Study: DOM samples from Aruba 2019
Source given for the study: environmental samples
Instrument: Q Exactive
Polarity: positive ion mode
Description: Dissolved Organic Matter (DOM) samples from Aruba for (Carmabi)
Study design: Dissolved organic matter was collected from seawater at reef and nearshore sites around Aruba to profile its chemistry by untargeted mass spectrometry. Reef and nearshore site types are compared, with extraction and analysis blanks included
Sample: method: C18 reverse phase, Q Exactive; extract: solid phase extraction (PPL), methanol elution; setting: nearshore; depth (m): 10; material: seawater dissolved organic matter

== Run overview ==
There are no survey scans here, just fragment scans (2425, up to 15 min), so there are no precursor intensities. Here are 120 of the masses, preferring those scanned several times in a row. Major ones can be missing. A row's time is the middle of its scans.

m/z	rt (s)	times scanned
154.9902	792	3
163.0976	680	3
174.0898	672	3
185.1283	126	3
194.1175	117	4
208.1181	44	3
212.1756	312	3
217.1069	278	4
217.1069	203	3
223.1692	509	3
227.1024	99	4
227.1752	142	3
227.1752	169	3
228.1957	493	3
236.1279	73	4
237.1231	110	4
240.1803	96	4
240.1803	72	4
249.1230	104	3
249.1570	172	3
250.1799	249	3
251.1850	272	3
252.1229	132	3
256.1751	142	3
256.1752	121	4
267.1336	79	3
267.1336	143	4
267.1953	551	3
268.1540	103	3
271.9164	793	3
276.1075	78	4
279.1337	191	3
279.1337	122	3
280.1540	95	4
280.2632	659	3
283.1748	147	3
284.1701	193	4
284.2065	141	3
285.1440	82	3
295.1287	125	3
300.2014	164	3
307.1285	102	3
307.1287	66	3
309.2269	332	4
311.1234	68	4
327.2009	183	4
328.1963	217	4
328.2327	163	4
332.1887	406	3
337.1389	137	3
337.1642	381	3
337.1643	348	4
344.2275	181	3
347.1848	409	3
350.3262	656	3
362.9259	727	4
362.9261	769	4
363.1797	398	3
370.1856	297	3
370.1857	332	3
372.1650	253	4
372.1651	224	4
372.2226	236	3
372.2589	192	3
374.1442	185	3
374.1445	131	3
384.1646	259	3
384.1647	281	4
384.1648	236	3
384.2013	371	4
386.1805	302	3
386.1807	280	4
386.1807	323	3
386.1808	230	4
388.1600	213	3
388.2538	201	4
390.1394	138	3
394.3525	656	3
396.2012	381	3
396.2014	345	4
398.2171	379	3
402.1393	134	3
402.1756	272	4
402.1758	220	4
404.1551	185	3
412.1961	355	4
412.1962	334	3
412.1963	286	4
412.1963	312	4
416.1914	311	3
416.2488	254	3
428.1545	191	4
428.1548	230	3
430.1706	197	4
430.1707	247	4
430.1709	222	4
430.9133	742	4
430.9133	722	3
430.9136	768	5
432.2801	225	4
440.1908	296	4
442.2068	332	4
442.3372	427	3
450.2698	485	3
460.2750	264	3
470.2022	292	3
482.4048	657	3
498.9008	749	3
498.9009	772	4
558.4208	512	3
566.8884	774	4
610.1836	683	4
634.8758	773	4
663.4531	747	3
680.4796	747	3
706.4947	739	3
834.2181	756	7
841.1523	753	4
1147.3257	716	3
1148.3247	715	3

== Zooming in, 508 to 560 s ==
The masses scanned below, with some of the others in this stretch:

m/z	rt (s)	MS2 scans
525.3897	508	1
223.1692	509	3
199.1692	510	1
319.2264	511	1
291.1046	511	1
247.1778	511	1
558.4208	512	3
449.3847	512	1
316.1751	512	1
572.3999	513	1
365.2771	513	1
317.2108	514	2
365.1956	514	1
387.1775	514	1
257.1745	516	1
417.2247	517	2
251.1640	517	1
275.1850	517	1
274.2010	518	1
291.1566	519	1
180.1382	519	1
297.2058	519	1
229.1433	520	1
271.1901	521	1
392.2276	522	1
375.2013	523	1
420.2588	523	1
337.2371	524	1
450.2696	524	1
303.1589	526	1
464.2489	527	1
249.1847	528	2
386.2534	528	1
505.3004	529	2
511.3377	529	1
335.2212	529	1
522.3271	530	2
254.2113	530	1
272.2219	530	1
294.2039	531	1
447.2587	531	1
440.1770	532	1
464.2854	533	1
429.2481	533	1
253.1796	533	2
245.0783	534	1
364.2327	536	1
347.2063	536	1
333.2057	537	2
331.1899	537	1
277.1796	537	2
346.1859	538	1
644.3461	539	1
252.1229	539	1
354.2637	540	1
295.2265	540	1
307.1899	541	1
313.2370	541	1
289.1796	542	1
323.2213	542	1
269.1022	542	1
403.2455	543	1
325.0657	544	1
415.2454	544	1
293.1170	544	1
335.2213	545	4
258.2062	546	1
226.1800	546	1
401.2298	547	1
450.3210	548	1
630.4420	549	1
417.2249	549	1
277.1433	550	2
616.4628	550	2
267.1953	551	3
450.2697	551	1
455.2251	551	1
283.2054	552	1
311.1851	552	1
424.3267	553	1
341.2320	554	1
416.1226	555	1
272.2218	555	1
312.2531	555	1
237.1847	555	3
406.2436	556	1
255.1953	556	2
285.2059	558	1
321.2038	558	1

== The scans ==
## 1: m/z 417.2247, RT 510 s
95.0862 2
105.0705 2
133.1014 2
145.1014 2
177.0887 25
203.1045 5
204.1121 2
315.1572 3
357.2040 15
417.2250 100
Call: C22H34NaO6+; most likely C22H34O6 as [M+Na]+. No structure assigned.
Peak assignments: m/z 417.2250 C22H34NaO6+ precursor; m/z 357.2040 C20H30NaO4+ loss of C2H4O2; m/z 315.1572 C17H24NaO4+; m/z 203.1045 C11H16NaO2+; m/z 177.0887 C9H14NaO2+; m/z 145.1014 C11H13+; m/z 133.1014 C10H13+; m/z 105.0705 C8H9+; m/z 95.0862 C7H11+

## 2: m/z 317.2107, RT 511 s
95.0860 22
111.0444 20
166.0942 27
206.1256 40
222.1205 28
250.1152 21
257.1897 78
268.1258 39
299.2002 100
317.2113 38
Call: Ion formula C20H29O3+; adduct and structure open.
Peak assignments: m/z 317.2113 C20H29O3+ precursor; m/z 299.2002 C20H27O2+ loss of H2O; m/z 257.1897 C18H25O+ loss of C2H4O2; m/z 111.0444 C6H7O2+; m/z 95.0860 C7H11+

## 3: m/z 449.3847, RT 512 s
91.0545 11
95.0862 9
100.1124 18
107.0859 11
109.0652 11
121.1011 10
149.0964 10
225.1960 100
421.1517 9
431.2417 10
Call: Ion formula C26H49N4O2+; adduct and structure open.
Peak assignments: m/z 225.1960 C13H25N2O+; m/z 149.0964 C10H13O+; m/z 121.1011 C9H13+; m/z 109.0652 C7H9O+; m/z 107.0859 C8H11+; m/z 100.1124 C6H14N+; m/z 95.0862 C7H11+; m/z 91.0545 C7H7+

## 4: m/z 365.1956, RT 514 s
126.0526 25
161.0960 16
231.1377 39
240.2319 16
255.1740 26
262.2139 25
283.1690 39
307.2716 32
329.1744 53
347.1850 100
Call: C20H29O6+; most likely C20H28O6 as [M+H]+. No structure assigned.
Peak assignments: m/z 347.1850 C20H27O5+ loss of H2O; m/z 329.1744 C20H25O4+ loss of 2 H2O; m/z 283.1690 C19H23O2+; m/z 255.1740 C18H23O+; m/z 231.1377 C15H19O2+; m/z 161.0960 C11H13O+

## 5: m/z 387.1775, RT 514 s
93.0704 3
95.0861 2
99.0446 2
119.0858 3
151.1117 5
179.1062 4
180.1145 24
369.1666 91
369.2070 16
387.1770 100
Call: Elutes with scan 4, and together they fit one molecule, C20H28O6, as [M+H]+ there and [M+Na]+ here. The ion is then C20H28NaO6+.
Peak assignments: m/z 387.1770 C20H28NaO6+ precursor; m/z 369.1666 C20H26NaO5+ loss of H2O; m/z 180.1145 C11H16O2+•; m/z 179.1062 C11H15O2+; m/z 151.1117 C10H15O+

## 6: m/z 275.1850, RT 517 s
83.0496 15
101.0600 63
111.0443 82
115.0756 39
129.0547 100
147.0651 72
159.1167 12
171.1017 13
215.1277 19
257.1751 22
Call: C14H27O5+; most likely C14H26O5 as [M+H]+. No structure assigned.
Peak assignments: m/z 257.1751 C14H25O4+ loss of H2O; m/z 215.1277 C11H19O4+ loss of C3H8O; m/z 171.1017 C9H15O3+; m/z 159.1167 C12H15+; m/z 147.0651 C6H11O4+; m/z 129.0547 C6H9O3+; m/z 115.0756 C6H11O2+; m/z 111.0443 C6H7O2+; m/z 101.0600 C5H9O2+; m/z 83.0496 C5H7O+

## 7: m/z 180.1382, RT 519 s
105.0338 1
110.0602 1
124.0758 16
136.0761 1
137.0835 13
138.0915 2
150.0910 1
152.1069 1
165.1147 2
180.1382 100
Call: Ion formula C11H18NO+; adduct and structure open.
Peak assignments: m/z 180.1382 C11H18NO+ precursor; m/z 165.1147 C10H15NO+•; m/z 152.1069 C9H14NO+ loss of C2H4; m/z 150.0910 C9H12NO+ loss of C2H6; m/z 138.0915 C8H12NO+ loss of C3H6; m/z 137.0835 C8H11NO+•; m/z 136.0761 C8H10NO+ loss of C3H8; m/z 124.0758 C7H10NO+ loss of C4H8; m/z 110.0602 C6H8NO+ loss of C5H10

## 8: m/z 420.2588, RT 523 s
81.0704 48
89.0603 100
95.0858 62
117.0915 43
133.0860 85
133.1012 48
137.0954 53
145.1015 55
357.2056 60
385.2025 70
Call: Ion formula probably C20H38NO8+.
Peak assignments: m/z 145.1015 C11H13+; m/z 137.0954 C9H13O+; m/z 133.1012 C10H13+; m/z 133.0860 C6H13O3+; m/z 117.0915 C6H13O2+; m/z 95.0858 C7H11+; m/z 89.0603 C4H9O2+; m/z 81.0704 C6H9+

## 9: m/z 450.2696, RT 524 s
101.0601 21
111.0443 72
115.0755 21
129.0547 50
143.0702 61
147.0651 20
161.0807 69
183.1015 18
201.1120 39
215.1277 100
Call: C21H40NO9+; most likely C21H36O9 as [M+NH4]+. No structure assigned.
Peak assignments: m/z 215.1277 C11H19O4+; m/z 201.1120 C10H17O4+; m/z 183.1015 C10H15O3+; m/z 161.0807 C7H13O4+; m/z 147.0651 C6H11O4+; m/z 143.0702 C7H11O3+; m/z 129.0547 C6H9O3+; m/z 115.0755 C6H11O2+; m/z 111.0443 C6H7O2+; m/z 101.0601 C5H9O2+

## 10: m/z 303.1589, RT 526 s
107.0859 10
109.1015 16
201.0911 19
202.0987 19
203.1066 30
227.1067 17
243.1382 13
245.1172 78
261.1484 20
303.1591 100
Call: Ion formula C18H23O4+; adduct and structure open.
Peak assignments: m/z 303.1591 C18H23O4+ precursor; m/z 261.1484 C16H21O3+ loss of C2H2O; m/z 245.1172 C15H17O3+ loss of C3H6O; m/z 243.1382 C16H19O2+ loss of C2H4O2; m/z 227.1067 C15H15O2+ loss of C3H8O2; m/z 203.1066 C13H15O2+; m/z 202.0987 C13H14O2+•; m/z 201.0911 C13H13O2+; m/z 109.1015 C8H13+; m/z 107.0859 C8H11+

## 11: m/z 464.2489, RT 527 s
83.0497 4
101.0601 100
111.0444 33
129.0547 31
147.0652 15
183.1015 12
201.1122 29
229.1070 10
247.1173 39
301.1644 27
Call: C21H38NO10+; most likely C21H34O10 as [M+NH4]+. No structure assigned. Likely class: Carboxylic acids and derivatives.
Peak assignments: m/z 301.1644 C15H25O6+; m/z 247.1173 C11H19O6+; m/z 229.1070 C11H17O5+; m/z 201.1122 C10H17O4+; m/z 183.1015 C10H15O3+; m/z 147.0652 C6H11O4+; m/z 129.0547 C6H9O3+; m/z 111.0444 C6H7O2+; m/z 101.0601 C5H9O2+; m/z 83.0497 C5H7O+

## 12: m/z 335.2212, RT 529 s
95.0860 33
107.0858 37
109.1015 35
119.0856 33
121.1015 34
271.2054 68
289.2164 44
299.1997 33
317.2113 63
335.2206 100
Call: Level 3: related to the [M+H]+ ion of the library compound, CC1=C(CCC(C)CC(=O)O)C2(C)CCCC(C)(C)C2C(=O)C1, with +O -H2 (+13.9793 Da). That gives C20H30O4 ([M+H]+). Treat the relationship as a lead only.
Peak assignments: m/z 335.2206 C20H31O4+ precursor; m/z 317.2113 C20H29O3+ loss of H2O; m/z 289.2164 C19H29O2+ loss of CH2O2; m/z 271.2054 C19H27O+ loss of CH2O2 + H2O; m/z 121.1015 C9H13+; m/z 119.0856 C9H11+; m/z 109.1015 C8H13+; m/z 107.0858 C8H11+; m/z 95.0860 C7H11+

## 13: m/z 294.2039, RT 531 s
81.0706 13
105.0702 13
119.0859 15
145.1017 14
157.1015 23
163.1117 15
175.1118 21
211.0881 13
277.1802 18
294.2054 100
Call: C15H29NNaO3+; most likely C15H29NO3 as [M+Na]+. No structure assigned. This ion alone may not settle the call.
Peak assignments: m/z 294.2054 C15H29NNaO3+ precursor; m/z 175.1118 C12H15O+; m/z 157.1015 C12H13+; m/z 145.1017 C11H13+; m/z 119.0859 C9H11+; m/z 105.0702 C8H9+; m/z 81.0706 C6H9+

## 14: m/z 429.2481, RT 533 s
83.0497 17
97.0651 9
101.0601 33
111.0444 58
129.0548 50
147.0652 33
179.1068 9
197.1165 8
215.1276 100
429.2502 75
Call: Ion formula C22H37O8+; adduct and structure open.
Peak assignments: m/z 429.2502 C22H37O8+ precursor; m/z 215.1276 C11H19O4+; m/z 197.1165 C11H17O3+; m/z 179.1068 C11H15O2+; m/z 147.0652 C6H11O4+; m/z 129.0548 C6H9O3+; m/z 111.0444 C6H7O2+; m/z 101.0601 C5H9O2+; m/z 97.0651 C6H9O+; m/z 83.0497 C5H7O+

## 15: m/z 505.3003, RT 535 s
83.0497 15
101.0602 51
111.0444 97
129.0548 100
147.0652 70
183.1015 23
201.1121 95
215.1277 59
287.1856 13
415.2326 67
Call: C25H45O10+; most likely C25H44O10 as [M+H]+. No structure assigned.
Peak assignments: m/z 415.2326 C21H35O8+ loss of C4H10O2; m/z 287.1856 C15H27O5+; m/z 215.1277 C11H19O4+; m/z 201.1121 C10H17O4+; m/z 183.1015 C10H15O3+; m/z 147.0652 C6H11O4+; m/z 129.0548 C6H9O3+; m/z 111.0444 C6H7O2+; m/z 101.0602 C5H9O2+; m/z 83.0497 C5H7O+

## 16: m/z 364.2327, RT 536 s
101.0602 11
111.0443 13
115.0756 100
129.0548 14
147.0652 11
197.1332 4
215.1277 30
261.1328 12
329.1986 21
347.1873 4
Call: C17H34NO7+; most likely C17H30O7 as [M+NH4]+. No structure assigned.
Peak assignments: m/z 261.1328 C12H21O6+; m/z 215.1277 C11H19O4+; m/z 147.0652 C6H11O4+; m/z 129.0548 C6H9O3+; m/z 115.0756 C6H11O2+; m/z 111.0443 C6H7O2+; m/z 101.0602 C5H9O2+

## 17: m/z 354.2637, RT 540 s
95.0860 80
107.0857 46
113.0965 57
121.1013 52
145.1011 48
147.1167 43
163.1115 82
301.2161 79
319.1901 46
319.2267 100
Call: Ion formula C20H36NO4+; adduct and structure open.
Peak assignments: m/z 319.2267 C20H31O3+ loss of H2O + NH3; m/z 301.2161 C20H29O2+ loss of 2 H2O + NH3; m/z 163.1115 C11H15O+; m/z 147.1167 C11H15+; m/z 145.1011 C11H13+; m/z 121.1013 C9H13+; m/z 113.0965 C7H13O+; m/z 107.0857 C8H11+; m/z 95.0860 C7H11+

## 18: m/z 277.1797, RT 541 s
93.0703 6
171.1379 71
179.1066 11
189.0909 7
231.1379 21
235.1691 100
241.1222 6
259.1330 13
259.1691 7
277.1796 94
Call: Ion formula C17H25O3+; adduct and structure open.
Peak assignments: m/z 277.1796 C17H25O3+ precursor; m/z 259.1691 C17H23O2+ loss of H2O; m/z 235.1691 C15H23O2+ loss of C2H2O; m/z 231.1379 C15H19O2+ loss of C2H6O; m/z 189.0909 C12H13O2+ loss of C5H12O; m/z 179.1066 C11H15O2+ loss of C6H10O; m/z 171.1379 C10H19O2+; m/z 93.0703 C7H9+

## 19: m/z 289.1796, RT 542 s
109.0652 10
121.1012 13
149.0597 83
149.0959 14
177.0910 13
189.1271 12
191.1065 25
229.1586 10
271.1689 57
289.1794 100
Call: Ion formula C18H25O3+; adduct and structure open.
Peak assignments: m/z 289.1794 C18H25O3+ precursor; m/z 271.1689 C18H23O2+ loss of H2O; m/z 229.1586 C16H21O+ loss of C2H4O2; m/z 191.1065 C12H15O2+ loss of C6H10O; m/z 189.1271 C13H17O+; m/z 177.0910 C11H13O2+; m/z 149.0959 C10H13O+; m/z 149.0597 C9H9O2+; m/z 121.1012 C9H13+; m/z 109.0652 C7H9O+

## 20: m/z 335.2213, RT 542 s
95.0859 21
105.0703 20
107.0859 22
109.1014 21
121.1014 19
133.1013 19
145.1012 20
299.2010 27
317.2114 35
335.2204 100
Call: Ion formula C20H31O4+; adduct and structure open.
Peak assignments: m/z 335.2204 C20H31O4+ precursor; m/z 317.2114 C20H29O3+ loss of H2O; m/z 299.2010 C20H27O2+ loss of 2 H2O; m/z 145.1012 C11H13+; m/z 133.1013 C10H13+; m/z 121.1014 C9H13+; m/z 109.1014 C8H13+; m/z 107.0859 C8H11+; m/z 105.0703 C8H9+; m/z 95.0859 C7H11+

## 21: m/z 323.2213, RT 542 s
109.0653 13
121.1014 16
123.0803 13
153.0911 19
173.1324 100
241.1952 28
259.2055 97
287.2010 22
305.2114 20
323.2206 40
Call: C19H31O4+; most likely C19H30O4 as [M+H]+. No structure assigned.
Peak assignments: m/z 323.2206 C19H31O4+ precursor; m/z 305.2114 C19H29O3+ loss of H2O; m/z 287.2010 C19H27O2+ loss of 2 H2O; m/z 259.2055 C18H27O+ loss of CH2O2 + H2O; m/z 241.1952 C18H25+; m/z 173.1324 C13H17+; m/z 153.0911 C9H13O2+; m/z 123.0803 C8H11O+; m/z 121.1014 C9H13+; m/z 109.0653 C7H9O+

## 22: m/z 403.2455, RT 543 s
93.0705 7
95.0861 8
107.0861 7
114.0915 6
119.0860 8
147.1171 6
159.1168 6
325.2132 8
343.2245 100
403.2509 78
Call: Neutral losses: C2H4O2 to 343.2245. Fragments with one fitting formula: 159.1168 C12H15+, 147.1171 C11H15+, 119.0860 C9H11+, 114.0915 C6H12NO+, 107.0861 C8H11+, 95.0861 C7H11+, 93.0705 C7H9+. Formula candidates: C22H36NaO5+, score 0.08.

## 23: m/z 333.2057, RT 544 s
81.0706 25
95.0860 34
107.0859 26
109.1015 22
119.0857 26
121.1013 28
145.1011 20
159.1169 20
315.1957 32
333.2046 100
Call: Ion formula C20H29O4+; adduct and structure open.
Peak assignments: m/z 333.2046 C20H29O4+ precursor; m/z 315.1957 C20H27O3+ loss of H2O; m/z 159.1169 C12H15+; m/z 145.1011 C11H13+; m/z 121.1013 C9H13+; m/z 119.0857 C9H11+; m/z 109.1015 C8H13+; m/z 107.0859 C8H11+; m/z 95.0860 C7H11+; m/z 81.0706 C6H9+

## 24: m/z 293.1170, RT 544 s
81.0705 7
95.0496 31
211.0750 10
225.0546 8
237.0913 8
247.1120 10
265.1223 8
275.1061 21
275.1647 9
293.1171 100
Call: Ion formula C19H17O3+; adduct and structure open.
Peak assignments: m/z 293.1171 C19H17O3+ precursor; m/z 275.1061 C19H15O2+ loss of H2O; m/z 265.1223 C18H17O2+ loss of CO; m/z 247.1120 C18H15O+ loss of CH2O2; m/z 237.0913 C16H13O2+ loss of C3H4O; m/z 225.0546 C14H9O3+ loss of C5H8; m/z 211.0750 C14H11O2+ loss of C5H6O; m/z 95.0496 C6H7O+; m/z 81.0705 C6H9+

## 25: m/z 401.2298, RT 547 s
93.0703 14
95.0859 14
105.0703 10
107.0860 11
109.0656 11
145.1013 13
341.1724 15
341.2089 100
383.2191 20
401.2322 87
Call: C22H34NaO5+; most likely C22H34O5 as [M+Na]+. No structure assigned.
Peak assignments: m/z 401.2322 C22H34NaO5+ precursor; m/z 383.2191 C22H32NaO4+ loss of H2O; m/z 341.2089 C20H30NaO3+ loss of C2H4O2; m/z 341.1724 C19H26NaO4+ loss of C3H8O; m/z 145.1013 C11H13+; m/z 109.0656 C7H9O+; m/z 107.0860 C8H11+; m/z 105.0703 C8H9+; m/z 95.0859 C7H11+; m/z 93.0703 C7H9+

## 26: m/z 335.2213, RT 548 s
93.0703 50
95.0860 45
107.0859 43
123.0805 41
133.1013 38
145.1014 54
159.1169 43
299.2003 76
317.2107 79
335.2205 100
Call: C20H31O4+; most likely C20H30O4 as [M+H]+. No structure assigned.
Peak assignments: m/z 335.2205 C20H31O4+ precursor; m/z 317.2107 C20H29O3+ loss of H2O; m/z 299.2003 C20H27O2+ loss of 2 H2O; m/z 159.1169 C12H15+; m/z 145.1014 C11H13+; m/z 133.1013 C10H13+; m/z 123.0805 C8H11O+; m/z 107.0859 C8H11+; m/z 95.0860 C7H11+; m/z 93.0703 C7H9+

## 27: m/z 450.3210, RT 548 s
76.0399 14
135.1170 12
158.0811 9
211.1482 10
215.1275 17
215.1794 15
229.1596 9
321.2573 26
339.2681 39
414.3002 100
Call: Glycoursodeoxycholic acid, CC(CCC(=O)NCC(=O)O)C1CCC2C3C(O)CC4CC(O)CCC4(C)C3CCC12C or a close isomer (C26H43NO5, [M+H]+). Likely class: Steroids and steroid derivatives.
Peak assignments: m/z 414.3002 C26H40NO3+ loss of 2 H2O; m/z 339.2681 C24H35O+; m/z 321.2573 C24H33+; m/z 229.1596 C16H21O+; m/z 215.1794 C16H23+; m/z 215.1275 C11H19O4+; m/z 211.1482 C16H19+; m/z 158.0811 C7H12NO3+; m/z 135.1170 C10H15+; m/z 76.0399 C2H6NO2+

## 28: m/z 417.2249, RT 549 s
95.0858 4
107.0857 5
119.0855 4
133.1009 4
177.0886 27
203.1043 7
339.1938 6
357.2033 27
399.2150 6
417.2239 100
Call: C22H34NaO6+; most likely C22H34O6 as [M+Na]+. No structure assigned.
Peak assignments: m/z 417.2239 C22H34NaO6+ precursor; m/z 399.2150 C22H32NaO5+ loss of H2O; m/z 357.2033 C20H30NaO4+ loss of C2H4O2; m/z 339.1938 C20H28NaO3+ loss of C2H6O3; m/z 203.1043 C11H16NaO2+; m/z 177.0886 C9H14NaO2+; m/z 133.1009 C10H13+; m/z 119.0855 C9H11+; m/z 107.0857 C8H11+; m/z 95.0858 C7H11+

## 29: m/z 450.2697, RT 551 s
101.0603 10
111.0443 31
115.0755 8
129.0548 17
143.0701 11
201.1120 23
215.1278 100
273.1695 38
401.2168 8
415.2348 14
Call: C21H40NO9+; most likely C21H36O9 as [M+NH4]+. No structure assigned.
Peak assignments: m/z 401.2168 C20H33O8+; m/z 273.1695 C14H25O5+; m/z 215.1278 C11H19O4+; m/z 201.1120 C10H17O4+; m/z 143.0701 C7H11O3+; m/z 129.0548 C6H9O3+; m/z 115.0755 C6H11O2+; m/z 111.0443 C6H7O2+; m/z 101.0603 C5H9O2+

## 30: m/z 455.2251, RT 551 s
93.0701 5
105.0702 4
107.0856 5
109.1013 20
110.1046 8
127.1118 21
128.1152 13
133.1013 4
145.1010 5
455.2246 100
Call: Elutes with scan 29, and the two masses fit one molecule, C21H36O9, as [M+NH4]+ there and [M+Na]+ here. So this ion is probably C21H36NaO9+.
Peak assignments: m/z 455.2246 C21H36NaO9+ precursor; m/z 145.1010 C11H13+; m/z 133.1013 C10H13+; m/z 127.1118 C8H15O+; m/z 109.1013 C8H13+; m/z 107.0856 C8H11+; m/z 105.0702 C8H9+; m/z 93.0701 C7H9+

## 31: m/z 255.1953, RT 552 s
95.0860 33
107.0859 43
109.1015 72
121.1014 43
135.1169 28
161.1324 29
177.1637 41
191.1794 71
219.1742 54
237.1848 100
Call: Ion formula C15H27O3+; adduct and structure open.
Peak assignments: m/z 237.1848 C15H25O2+ loss of H2O; m/z 219.1742 C15H23O+ loss of 2 H2O; m/z 191.1794 C14H23+ loss of CH2O2 + H2O; m/z 177.1637 C13H21+ loss of C2H6O3; m/z 161.1324 C12H17+; m/z 135.1169 C10H15+; m/z 121.1014 C9H13+; m/z 109.1015 C8H13+; m/z 107.0859 C8H11+; m/z 95.0860 C7H11+

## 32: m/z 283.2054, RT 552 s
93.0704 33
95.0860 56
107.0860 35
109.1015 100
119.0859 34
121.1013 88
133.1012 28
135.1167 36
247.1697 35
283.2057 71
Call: Ion formula C20H27O+; adduct and structure open. Likely class: Prenol lipids.
Peak assignments: m/z 283.2057 C20H27O+ precursor; m/z 135.1167 C10H15+; m/z 133.1012 C10H13+; m/z 121.1013 C9H13+; m/z 119.0859 C9H11+; m/z 109.1015 C8H13+; m/z 107.0860 C8H11+; m/z 95.0860 C7H11+; m/z 93.0704 C7H9+

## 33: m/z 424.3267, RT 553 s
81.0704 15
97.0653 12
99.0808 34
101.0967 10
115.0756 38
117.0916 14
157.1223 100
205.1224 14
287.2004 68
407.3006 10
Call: C21H46NO7+; most likely C21H42O7 as [M+NH4]+. No structure assigned.
Peak assignments: m/z 407.3006 C21H43O7+ loss of NH3; m/z 205.1224 C13H17O2+; m/z 157.1223 C9H17O2+; m/z 117.0916 C6H13O2+; m/z 115.0756 C6H11O2+; m/z 101.0967 C6H13O+; m/z 99.0808 C6H11O+; m/z 97.0653 C6H9O+; m/z 81.0704 C6H9+
Structure candidates for C21H42O7 [M+NH4]+, most likely first: C=CCOCC(C)OCC(C)OCC(C)OCC(C)OCC(C)OCC(C)O (41%); something else (59%)

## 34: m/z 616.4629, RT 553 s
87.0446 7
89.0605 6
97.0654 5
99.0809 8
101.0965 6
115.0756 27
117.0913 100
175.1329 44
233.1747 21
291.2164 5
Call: PPG (10), CC(O)COC(C)COC(C)COC(C)COC(C)COC(C)COC(C)COC(C)COC(C)COC(C)CO or a close isomer (C30H62O11, [M+NH4]+). Likely class: Organooxygen compounds.
Peak assignments: m/z 291.2164 C15H31O5+; m/z 233.1747 C12H25O4+; m/z 175.1329 C9H19O3+; m/z 117.0913 C6H13O2+; m/z 115.0756 C6H11O2+; m/z 101.0965 C6H13O+; m/z 99.0809 C6H11O+; m/z 97.0654 C6H9O+; m/z 89.0605 C4H9O2+; m/z 87.0446 C4H7O2+
Structure candidates for C30H62O11 [M+NH4]+, most likely first: PPG (10), CC(O)COC(C)COC(C)COC(C)COC(C)COC(C)COC(C)COC(C)COC(C)COC(C)CO (48%); CC(O)COC(C)COC(C)COC(C)COC(C)COCC(C)OCC(C)OCC(C)OCC(C)OCC(C)O (10%); something else (42%)

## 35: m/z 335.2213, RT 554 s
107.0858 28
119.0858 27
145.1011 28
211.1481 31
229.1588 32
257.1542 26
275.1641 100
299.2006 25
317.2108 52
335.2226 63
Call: C20H31O4+; most likely C20H30O4 as [M+H]+. No structure assigned.
Peak assignments: m/z 335.2226 C20H31O4+ precursor; m/z 317.2108 C20H29O3+ loss of H2O; m/z 299.2006 C20H27O2+ loss of 2 H2O; m/z 275.1641 C17H23O3+ loss of C3H8O; m/z 257.1542 C17H21O2+; m/z 229.1588 C16H21O+; m/z 145.1011 C11H13+; m/z 119.0858 C9H11+; m/z 107.0858 C8H11+
Structure candidates for C20H30O4 [M+H]+, most likely first: 9,13-Epidioxy-8(14)-abieten-18-oic acid, CC(C)C12C=C3CCC4C(C)(C(=O)O)CCCC4(C)C3(CC1)OO2 (19%); CC(C)C1=CC23CCC4C(C)(C(=O)O)CCCC4(C)C2CC1OO3 (6%); Cyathin S, CC(C)C1=C2C3CC4OC(O)(CC4CO)C3(C)CCC2(C)CC1=O (4%); C=CC1(C)CC(O)C2(CCC3C(C)(C(=O)O)CCCC3(C)C2=O)C1 (4%); something else (67%)

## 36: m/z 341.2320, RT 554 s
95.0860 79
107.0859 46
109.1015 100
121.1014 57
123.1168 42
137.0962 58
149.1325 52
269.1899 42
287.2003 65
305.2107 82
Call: Ion formula C19H33O5+; adduct and structure open.
Peak assignments: m/z 305.2107 C19H29O3+ loss of 2 H2O; m/z 287.2003 C19H27O2+ loss of 3 H2O; m/z 269.1899 C19H25O+; m/z 149.1325 C11H17+; m/z 137.0962 C9H13O+; m/z 123.1168 C9H15+; m/z 121.1014 C9H13+; m/z 109.1015 C8H13+; m/z 107.0859 C8H11+; m/z 95.0860 C7H11+

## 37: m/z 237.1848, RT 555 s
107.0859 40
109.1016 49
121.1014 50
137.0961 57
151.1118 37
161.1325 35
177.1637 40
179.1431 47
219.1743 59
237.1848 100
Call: Ion formula C15H25O2+; adduct and structure open. Likely class: Prenol lipids.
Peak assignments: m/z 237.1848 C15H25O2+ precursor; m/z 219.1743 C15H23O+ loss of H2O; m/z 179.1431 C12H19O+ loss of C3H6O; m/z 177.1637 C13H21+ loss of C2H4O2; m/z 161.1325 C12H17+ loss of C3H8O2; m/z 151.1118 C10H15O+ loss of C5H10O; m/z 137.0961 C9H13O+; m/z 121.1014 C9H13+; m/z 109.1016 C8H13+; m/z 107.0859 C8H11+

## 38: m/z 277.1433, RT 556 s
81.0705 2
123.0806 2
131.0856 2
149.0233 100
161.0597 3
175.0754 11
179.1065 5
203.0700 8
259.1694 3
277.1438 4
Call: Level 3: related to the [M+H]+ ion of Dibutyl phthalate, CCCCOC(=O)c1ccccc1C(=O)OCCCC, with -H2 (-2.0157 Da). That gives C16H20O4 ([M+H]+). The link is tentative.
Peak assignments: m/z 277.1438 C16H21O4+ precursor; m/z 203.0700 C12H11O3+ loss of C4H10O; m/z 149.0233 C8H5O3+; m/z 131.0856 C10H11+

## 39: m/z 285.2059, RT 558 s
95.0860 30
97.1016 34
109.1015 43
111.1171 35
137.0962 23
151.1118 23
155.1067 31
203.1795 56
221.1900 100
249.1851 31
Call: Level 3: related to the [M+H]+ ion of Dodecanedioic acid, O=C(O)CCCCCCCCCCC(=O)O, with +C4H6 (+54.0470 Da). That gives C16H28O4 ([M+H]+). The link is tentative.
Peak assignments: m/z 249.1851 C16H25O2+ loss of 2 H2O; m/z 221.1900 C15H25O+ loss of CH2O2 + H2O; m/z 203.1795 C15H23+; m/z 155.1067 C9H15O2+; m/z 151.1118 C10H15O+; m/z 137.0962 C9H13O+; m/z 111.1171 C8H15+; m/z 109.1015 C8H13+; m/z 97.1016 C7H13+; m/z 95.0860 C7H11+

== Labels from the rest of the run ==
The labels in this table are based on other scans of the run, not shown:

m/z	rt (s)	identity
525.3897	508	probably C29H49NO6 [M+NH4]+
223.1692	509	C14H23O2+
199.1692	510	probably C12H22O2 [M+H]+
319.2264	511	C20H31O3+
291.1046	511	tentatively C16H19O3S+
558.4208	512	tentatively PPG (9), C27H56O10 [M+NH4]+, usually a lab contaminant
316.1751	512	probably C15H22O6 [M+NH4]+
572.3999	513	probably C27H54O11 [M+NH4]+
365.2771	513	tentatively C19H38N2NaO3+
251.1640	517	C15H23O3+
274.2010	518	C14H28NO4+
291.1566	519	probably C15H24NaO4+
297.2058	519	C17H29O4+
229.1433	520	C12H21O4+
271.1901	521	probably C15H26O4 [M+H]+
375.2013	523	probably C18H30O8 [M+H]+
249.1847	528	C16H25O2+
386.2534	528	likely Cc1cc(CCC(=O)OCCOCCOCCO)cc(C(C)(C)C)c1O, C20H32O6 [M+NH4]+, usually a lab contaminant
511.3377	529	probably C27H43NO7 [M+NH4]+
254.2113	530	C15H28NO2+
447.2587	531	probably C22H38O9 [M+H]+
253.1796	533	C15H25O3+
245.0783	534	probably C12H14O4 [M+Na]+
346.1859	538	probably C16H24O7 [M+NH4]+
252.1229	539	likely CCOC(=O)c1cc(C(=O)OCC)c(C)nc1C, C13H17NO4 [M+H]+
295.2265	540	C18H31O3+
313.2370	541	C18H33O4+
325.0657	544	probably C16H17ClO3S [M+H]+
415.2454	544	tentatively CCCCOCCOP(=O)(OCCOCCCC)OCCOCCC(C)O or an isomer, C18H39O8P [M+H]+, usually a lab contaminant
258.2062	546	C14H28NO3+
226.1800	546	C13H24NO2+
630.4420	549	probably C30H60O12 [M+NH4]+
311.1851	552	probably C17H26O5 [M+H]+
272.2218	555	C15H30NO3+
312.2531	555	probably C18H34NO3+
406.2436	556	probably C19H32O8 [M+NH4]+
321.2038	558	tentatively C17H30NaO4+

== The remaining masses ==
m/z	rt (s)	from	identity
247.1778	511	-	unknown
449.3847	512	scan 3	C26H49N4O2+
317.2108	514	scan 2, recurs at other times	C20H29O3+ (perhaps background, or a peak's tail)
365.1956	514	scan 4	probably C20H28O6 [M+H]+
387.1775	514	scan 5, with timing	probably [M+Na]+ of the molecule that gives 365.1956 (C20H28O6)
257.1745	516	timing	probably [M+H-H2O]+ of the molecule that gives 275.1850 (C14H26O5)
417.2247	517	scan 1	probably C22H34O6 [M+Na]+
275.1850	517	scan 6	probably C14H26O5 [M+H]+
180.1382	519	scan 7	C11H18NO+
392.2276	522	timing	probably [M+NH4]+ of the molecule that gives 375.2013 (C18H30O8)
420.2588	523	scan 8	tentatively C20H38NO8+
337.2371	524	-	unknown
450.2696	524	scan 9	probably C21H36O9 [M+NH4]+
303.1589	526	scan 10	C18H23O4+
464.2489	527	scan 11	probably C21H34O10 [M+NH4]+
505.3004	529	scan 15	probably C25H44O10 [M+H]+
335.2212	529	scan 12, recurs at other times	probably C20H30O4 [M+H]+ (perhaps background, or a peak's tail)
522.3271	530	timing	probably [M+NH4]+ of the molecule that gives 505.3004 (C25H44O10)
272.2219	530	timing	probably [M+H]+ of the molecule that gives 294.2039 (C15H29NO3)
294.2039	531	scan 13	probably C15H29NO3 [M+Na]+
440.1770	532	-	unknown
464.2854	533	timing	probably [M+NH4]+ of the molecule that gives 447.2587 (C22H38O9)
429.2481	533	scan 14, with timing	probably [M+H-H2O]+ of the molecule that gives 447.2587 (C22H38O9)
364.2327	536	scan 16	probably C17H30O7 [M+NH4]+
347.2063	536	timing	probably [M+H]+ of the molecule that gives 364.2327 (C17H30O7)
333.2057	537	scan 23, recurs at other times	C20H29O4+ (perhaps background, or a peak's tail)
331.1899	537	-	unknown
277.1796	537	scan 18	C17H25O3+
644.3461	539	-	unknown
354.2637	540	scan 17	C20H36NO4+
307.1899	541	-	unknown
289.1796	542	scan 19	C18H25O3+
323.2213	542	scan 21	probably C19H30O4 [M+H]+
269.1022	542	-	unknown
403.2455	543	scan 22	unknown
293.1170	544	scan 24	C19H17O3+
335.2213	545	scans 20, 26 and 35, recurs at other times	probably C20H30O4 [M+H]+ (perhaps background, or a peak's tail)
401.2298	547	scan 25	probably C22H34O5 [M+Na]+
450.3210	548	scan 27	Glycoursodeoxycholic acid or an isomer, C26H43NO5 [M+H]+
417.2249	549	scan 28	probably C22H34O6 [M+Na]+
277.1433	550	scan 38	probably C16H20O4 [M+H]+
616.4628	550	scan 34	PPG (10) or an isomer, C30H62O11 [M+NH4]+, usually a lab contaminant
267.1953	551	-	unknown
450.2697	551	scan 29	probably C21H36O9 [M+NH4]+
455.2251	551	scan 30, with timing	probably [M+Na]+ of the molecule that gives 450.2697 (C21H36O9)
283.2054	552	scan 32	C20H27O+
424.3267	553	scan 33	probably C21H42O7 [M+NH4]+
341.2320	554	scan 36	C19H33O5+
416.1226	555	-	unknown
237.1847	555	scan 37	C15H25O2+
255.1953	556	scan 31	C15H27O3+
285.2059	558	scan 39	probably C16H28O4 [M+H]+

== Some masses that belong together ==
- At 514 s, 2 masses probably come from one molecule, C20H28O6: 365.1956 [M+H]+ and 387.1775 [M+Na]+.
- At 517 s, 2 masses probably come from one molecule, C14H26O5: 275.1850 [M+H]+ and 257.1745 [M+H-H2O]+.
- At 523 s, 2 masses probably come from one molecule, C18H30O8: 375.2013 [M+H]+ and 392.2276 [M+NH4]+.
- At 529 s, 2 masses probably come from one molecule, C25H44O10: 505.3004 [M+H]+ and 522.3271 [M+NH4]+.
- At 531 s, 2 masses probably come from one molecule, C15H29NO3: 294.2039 [M+Na]+ and 272.2219 [M+H]+.
- At 531 s, 3 masses probably come from one molecule, C22H38O9: 447.2587 [M+H]+, 464.2854 [M+NH4]+ and 429.2481 [M+H-H2O]+.
- At 536 s, 2 masses probably come from one molecule, C17H30O7: 364.2327 [M+NH4]+ and 347.2063 [M+H]+.
- At 551 s, 2 masses probably come from one molecule, C21H36O9: 450.2697 [M+NH4]+ and 455.2251 [M+Na]+.